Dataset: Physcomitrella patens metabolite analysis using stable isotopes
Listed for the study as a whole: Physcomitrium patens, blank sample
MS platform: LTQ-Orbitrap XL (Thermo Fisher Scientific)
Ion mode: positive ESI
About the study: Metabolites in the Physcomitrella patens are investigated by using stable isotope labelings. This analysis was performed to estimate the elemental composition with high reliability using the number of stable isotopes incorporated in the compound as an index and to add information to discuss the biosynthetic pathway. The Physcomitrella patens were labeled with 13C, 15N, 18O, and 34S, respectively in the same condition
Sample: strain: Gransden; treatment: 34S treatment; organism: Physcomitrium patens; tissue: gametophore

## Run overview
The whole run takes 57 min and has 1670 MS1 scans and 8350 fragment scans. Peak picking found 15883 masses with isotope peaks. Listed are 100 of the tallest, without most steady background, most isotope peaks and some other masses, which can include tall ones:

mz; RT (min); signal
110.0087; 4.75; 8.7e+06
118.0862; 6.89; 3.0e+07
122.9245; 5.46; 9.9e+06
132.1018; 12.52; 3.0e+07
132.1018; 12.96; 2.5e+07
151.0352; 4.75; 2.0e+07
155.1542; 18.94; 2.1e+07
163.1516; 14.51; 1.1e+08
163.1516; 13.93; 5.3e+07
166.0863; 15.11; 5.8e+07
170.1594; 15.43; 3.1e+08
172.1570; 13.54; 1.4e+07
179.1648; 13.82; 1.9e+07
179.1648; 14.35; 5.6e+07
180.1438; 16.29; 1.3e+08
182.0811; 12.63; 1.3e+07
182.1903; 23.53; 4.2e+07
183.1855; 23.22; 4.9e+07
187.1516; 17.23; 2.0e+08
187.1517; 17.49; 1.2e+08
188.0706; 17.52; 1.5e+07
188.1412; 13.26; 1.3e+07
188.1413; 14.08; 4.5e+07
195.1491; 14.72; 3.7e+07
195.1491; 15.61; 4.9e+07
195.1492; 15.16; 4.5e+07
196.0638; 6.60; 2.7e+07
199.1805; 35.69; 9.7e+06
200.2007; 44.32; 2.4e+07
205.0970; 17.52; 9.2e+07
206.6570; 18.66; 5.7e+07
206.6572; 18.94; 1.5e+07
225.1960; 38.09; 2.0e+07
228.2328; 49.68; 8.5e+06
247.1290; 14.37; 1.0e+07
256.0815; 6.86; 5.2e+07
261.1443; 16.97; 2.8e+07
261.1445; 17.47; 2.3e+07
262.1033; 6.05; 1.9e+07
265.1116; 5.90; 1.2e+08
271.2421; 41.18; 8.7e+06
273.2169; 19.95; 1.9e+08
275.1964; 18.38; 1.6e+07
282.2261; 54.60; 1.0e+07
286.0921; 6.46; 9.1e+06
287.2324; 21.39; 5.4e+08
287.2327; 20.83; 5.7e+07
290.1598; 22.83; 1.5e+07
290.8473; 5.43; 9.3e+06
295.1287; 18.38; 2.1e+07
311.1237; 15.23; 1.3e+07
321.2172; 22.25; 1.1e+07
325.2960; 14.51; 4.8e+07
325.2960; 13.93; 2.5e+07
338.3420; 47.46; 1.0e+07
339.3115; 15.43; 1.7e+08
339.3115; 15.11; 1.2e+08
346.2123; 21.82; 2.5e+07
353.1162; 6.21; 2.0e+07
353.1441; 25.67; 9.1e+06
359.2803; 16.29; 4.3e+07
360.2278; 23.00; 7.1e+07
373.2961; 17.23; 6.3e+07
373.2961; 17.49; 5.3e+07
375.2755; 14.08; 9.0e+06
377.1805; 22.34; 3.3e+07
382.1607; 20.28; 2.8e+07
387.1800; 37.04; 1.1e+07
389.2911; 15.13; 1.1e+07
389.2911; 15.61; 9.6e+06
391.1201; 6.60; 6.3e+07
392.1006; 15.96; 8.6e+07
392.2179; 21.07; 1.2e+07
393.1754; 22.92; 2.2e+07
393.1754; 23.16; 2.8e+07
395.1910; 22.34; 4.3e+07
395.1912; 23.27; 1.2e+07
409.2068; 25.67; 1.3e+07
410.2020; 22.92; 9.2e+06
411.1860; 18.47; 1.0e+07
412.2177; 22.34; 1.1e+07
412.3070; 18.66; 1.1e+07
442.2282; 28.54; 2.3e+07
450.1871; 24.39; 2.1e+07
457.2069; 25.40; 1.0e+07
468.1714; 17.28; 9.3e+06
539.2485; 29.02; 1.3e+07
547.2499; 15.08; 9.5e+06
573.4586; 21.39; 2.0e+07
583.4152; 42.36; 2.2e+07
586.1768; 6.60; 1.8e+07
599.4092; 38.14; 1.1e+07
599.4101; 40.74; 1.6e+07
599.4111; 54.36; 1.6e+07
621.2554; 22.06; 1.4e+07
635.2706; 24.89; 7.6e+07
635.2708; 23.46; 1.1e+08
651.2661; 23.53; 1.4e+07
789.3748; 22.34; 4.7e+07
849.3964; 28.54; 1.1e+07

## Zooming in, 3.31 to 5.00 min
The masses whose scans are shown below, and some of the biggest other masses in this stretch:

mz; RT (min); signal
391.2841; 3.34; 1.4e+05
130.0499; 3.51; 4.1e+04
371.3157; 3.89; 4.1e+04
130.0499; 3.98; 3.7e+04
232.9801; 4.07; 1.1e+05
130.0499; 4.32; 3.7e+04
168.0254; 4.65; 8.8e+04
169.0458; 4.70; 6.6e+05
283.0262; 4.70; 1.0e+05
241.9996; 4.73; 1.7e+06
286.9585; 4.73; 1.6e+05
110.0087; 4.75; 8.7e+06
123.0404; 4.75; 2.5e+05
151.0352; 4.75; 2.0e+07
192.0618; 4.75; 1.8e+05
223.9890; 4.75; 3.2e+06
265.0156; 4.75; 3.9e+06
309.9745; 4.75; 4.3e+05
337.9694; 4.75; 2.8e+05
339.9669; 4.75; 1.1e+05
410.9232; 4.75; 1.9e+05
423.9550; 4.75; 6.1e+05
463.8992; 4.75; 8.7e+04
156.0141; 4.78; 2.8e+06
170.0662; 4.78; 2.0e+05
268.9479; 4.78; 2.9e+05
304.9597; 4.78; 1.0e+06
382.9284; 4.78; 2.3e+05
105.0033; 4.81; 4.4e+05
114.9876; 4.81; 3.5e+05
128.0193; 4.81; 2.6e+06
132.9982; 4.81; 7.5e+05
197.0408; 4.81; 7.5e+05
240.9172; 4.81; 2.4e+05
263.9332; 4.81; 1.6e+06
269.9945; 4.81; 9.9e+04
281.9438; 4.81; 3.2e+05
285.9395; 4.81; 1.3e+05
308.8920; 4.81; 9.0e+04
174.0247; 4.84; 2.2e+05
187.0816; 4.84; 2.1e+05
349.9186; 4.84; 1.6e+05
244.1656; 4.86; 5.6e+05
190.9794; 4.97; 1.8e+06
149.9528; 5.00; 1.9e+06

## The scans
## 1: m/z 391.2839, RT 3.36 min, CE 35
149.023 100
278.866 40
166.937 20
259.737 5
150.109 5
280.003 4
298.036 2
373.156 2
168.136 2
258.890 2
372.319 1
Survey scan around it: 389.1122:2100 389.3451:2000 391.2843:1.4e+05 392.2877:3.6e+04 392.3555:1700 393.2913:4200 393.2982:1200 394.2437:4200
Tentative composition C24H39O4+.
Annotated peaks: 149.023 C8H5O3+

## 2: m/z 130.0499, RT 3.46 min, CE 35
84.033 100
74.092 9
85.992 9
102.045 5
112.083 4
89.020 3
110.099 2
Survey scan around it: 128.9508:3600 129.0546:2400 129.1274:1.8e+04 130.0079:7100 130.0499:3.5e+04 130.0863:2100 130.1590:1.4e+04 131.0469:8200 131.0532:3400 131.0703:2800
Tentative composition C5H8NO3+. Much of the strong signal is not assigned to this ion.

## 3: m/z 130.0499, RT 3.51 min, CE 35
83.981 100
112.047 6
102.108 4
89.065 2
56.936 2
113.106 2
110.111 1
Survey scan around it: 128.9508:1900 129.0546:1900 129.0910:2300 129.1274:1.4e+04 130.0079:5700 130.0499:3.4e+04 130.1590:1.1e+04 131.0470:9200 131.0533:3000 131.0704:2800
Tentative composition C5H8NO3+. Much of the strong signal is not assigned to this ion.

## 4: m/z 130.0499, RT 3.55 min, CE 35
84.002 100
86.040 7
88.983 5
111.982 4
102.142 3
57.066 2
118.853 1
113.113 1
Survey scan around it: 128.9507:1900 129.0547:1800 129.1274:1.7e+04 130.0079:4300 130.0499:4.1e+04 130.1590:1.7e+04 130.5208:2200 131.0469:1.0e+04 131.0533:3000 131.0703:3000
Tentative composition C5H8NO3+. Much of the strong signal is not assigned to this ion.

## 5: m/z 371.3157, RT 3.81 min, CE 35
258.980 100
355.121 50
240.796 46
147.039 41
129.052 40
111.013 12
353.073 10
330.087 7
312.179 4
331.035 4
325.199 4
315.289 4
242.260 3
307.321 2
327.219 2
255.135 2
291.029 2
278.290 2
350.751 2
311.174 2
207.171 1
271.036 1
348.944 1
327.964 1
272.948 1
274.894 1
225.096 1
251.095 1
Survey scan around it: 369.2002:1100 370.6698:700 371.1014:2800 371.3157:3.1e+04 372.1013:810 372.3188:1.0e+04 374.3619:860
Tentative composition C22H43O4+. This spectrum alone may not be enough to confirm it. Much of the strong signal is not assigned to this ion.

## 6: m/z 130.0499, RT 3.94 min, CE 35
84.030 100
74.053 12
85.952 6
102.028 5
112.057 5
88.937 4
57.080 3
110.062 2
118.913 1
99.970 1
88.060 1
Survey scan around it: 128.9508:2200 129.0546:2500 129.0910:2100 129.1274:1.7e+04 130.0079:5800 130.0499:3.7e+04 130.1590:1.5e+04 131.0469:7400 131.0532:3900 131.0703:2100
Tentative composition C5H8NO3+. Much of the strong signal is not assigned to this ion.

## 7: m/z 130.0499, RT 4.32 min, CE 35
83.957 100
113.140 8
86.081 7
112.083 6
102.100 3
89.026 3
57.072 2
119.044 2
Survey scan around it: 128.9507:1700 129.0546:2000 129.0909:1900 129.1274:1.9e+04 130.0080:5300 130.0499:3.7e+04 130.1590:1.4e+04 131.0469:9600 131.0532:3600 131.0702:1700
Tentative composition C5H8NO3+. Much of the strong signal is not assigned to this ion.

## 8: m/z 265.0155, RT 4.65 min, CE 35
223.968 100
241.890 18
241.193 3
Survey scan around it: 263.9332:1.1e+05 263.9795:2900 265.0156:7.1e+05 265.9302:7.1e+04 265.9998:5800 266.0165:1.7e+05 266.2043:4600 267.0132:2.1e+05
Likely inorganic or metal-containing ion. A better scan would help confirm this.

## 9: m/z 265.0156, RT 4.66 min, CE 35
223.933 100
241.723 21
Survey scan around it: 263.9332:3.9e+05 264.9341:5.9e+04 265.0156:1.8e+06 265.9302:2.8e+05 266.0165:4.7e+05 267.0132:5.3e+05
Likely inorganic or metal-containing ion. A better scan would help confirm this.

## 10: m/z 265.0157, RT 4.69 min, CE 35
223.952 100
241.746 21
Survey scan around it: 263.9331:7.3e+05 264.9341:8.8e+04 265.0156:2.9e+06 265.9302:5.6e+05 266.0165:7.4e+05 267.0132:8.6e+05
Likely inorganic or metal-containing ion. A better scan would help confirm this.

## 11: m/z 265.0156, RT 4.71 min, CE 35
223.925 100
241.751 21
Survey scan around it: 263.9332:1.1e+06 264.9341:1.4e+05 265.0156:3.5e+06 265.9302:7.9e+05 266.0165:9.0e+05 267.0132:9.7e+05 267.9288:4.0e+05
Likely inorganic or metal-containing ion. A better scan would help confirm this.

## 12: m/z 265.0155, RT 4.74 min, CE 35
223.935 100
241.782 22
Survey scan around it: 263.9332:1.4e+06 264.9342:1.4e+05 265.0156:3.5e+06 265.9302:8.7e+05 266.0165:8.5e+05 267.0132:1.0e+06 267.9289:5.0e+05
Likely inorganic or metal-containing ion. A better scan would help confirm this.

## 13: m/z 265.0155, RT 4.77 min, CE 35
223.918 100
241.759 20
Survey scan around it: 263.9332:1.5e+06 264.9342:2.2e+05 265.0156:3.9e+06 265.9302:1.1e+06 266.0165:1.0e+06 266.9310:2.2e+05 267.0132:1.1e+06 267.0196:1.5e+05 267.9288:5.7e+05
Likely inorganic or metal-containing ion. A better scan would help confirm this.

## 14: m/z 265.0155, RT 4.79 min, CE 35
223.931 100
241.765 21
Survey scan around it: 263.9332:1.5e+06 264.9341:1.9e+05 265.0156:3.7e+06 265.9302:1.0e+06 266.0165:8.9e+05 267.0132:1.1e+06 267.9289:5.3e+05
Likely inorganic or metal-containing ion. A better scan would help confirm this.

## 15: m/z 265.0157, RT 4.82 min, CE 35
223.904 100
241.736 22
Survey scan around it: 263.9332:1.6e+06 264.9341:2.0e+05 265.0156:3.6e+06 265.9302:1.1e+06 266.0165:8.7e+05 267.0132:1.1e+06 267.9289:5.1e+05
Likely inorganic or metal-containing ion.

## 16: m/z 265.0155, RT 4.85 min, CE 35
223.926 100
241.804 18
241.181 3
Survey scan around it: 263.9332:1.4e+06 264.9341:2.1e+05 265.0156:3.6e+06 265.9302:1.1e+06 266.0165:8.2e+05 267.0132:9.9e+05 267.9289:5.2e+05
Likely inorganic or metal-containing ion. A better scan would help confirm this.

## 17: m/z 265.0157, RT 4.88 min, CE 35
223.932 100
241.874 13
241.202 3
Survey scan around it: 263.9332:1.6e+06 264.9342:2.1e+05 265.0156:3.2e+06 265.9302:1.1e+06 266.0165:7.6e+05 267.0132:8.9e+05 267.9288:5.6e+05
Likely inorganic or metal-containing ion. A better scan would help confirm this.

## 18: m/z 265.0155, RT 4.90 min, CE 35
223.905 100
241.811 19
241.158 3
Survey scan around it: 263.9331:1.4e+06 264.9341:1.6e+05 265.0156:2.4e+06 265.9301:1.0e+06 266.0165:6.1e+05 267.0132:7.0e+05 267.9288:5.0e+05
Likely inorganic or metal-containing ion. A better scan would help confirm this.

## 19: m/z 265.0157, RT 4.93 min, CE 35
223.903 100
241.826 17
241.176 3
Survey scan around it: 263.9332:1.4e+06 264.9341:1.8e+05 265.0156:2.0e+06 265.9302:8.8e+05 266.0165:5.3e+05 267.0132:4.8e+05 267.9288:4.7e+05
Likely inorganic or metal-containing ion.

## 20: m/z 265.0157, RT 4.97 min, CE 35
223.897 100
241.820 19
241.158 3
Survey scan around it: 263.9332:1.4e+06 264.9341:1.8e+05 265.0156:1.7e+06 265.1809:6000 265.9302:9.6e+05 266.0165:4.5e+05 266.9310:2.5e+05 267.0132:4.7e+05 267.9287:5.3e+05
Likely inorganic or metal-containing ion. A better scan would help confirm this.

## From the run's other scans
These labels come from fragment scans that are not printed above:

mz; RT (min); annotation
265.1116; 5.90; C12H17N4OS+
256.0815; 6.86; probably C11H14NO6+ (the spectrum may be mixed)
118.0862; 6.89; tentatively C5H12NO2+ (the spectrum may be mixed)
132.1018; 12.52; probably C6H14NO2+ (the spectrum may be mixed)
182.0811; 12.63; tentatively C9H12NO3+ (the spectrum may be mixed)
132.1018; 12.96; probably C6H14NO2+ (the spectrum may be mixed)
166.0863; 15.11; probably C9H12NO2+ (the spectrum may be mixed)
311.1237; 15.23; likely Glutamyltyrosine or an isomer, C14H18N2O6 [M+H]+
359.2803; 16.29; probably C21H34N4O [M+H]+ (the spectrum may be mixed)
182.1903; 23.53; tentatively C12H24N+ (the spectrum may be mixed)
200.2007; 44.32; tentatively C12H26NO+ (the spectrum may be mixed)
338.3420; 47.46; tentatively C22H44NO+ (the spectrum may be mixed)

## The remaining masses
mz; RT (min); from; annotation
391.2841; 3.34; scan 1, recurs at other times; tentatively C24H39O4+ (perhaps background, or a peak's tail)
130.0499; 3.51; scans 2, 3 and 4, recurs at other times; tentatively C5H8NO3+ (the spectrum may be mixed) (perhaps background, or a peak's tail)
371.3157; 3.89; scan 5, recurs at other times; tentatively C22H43O4+ (the spectrum may be mixed) (perhaps background, or a peak's tail)
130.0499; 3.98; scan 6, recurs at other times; tentatively C5H8NO3+ (the spectrum may be mixed) (perhaps background, or a peak's tail)
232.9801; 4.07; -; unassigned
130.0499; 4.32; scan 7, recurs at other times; tentatively C5H8NO3+ (the spectrum may be mixed) (perhaps background, or a peak's tail)
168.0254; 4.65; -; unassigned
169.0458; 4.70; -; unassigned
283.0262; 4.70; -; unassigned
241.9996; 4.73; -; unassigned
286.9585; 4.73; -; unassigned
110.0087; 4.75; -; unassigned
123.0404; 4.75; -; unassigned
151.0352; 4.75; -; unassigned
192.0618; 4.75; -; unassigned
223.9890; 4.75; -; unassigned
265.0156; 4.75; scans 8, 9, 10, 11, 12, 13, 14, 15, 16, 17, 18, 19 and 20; probably an inorganic or metal-containing ion
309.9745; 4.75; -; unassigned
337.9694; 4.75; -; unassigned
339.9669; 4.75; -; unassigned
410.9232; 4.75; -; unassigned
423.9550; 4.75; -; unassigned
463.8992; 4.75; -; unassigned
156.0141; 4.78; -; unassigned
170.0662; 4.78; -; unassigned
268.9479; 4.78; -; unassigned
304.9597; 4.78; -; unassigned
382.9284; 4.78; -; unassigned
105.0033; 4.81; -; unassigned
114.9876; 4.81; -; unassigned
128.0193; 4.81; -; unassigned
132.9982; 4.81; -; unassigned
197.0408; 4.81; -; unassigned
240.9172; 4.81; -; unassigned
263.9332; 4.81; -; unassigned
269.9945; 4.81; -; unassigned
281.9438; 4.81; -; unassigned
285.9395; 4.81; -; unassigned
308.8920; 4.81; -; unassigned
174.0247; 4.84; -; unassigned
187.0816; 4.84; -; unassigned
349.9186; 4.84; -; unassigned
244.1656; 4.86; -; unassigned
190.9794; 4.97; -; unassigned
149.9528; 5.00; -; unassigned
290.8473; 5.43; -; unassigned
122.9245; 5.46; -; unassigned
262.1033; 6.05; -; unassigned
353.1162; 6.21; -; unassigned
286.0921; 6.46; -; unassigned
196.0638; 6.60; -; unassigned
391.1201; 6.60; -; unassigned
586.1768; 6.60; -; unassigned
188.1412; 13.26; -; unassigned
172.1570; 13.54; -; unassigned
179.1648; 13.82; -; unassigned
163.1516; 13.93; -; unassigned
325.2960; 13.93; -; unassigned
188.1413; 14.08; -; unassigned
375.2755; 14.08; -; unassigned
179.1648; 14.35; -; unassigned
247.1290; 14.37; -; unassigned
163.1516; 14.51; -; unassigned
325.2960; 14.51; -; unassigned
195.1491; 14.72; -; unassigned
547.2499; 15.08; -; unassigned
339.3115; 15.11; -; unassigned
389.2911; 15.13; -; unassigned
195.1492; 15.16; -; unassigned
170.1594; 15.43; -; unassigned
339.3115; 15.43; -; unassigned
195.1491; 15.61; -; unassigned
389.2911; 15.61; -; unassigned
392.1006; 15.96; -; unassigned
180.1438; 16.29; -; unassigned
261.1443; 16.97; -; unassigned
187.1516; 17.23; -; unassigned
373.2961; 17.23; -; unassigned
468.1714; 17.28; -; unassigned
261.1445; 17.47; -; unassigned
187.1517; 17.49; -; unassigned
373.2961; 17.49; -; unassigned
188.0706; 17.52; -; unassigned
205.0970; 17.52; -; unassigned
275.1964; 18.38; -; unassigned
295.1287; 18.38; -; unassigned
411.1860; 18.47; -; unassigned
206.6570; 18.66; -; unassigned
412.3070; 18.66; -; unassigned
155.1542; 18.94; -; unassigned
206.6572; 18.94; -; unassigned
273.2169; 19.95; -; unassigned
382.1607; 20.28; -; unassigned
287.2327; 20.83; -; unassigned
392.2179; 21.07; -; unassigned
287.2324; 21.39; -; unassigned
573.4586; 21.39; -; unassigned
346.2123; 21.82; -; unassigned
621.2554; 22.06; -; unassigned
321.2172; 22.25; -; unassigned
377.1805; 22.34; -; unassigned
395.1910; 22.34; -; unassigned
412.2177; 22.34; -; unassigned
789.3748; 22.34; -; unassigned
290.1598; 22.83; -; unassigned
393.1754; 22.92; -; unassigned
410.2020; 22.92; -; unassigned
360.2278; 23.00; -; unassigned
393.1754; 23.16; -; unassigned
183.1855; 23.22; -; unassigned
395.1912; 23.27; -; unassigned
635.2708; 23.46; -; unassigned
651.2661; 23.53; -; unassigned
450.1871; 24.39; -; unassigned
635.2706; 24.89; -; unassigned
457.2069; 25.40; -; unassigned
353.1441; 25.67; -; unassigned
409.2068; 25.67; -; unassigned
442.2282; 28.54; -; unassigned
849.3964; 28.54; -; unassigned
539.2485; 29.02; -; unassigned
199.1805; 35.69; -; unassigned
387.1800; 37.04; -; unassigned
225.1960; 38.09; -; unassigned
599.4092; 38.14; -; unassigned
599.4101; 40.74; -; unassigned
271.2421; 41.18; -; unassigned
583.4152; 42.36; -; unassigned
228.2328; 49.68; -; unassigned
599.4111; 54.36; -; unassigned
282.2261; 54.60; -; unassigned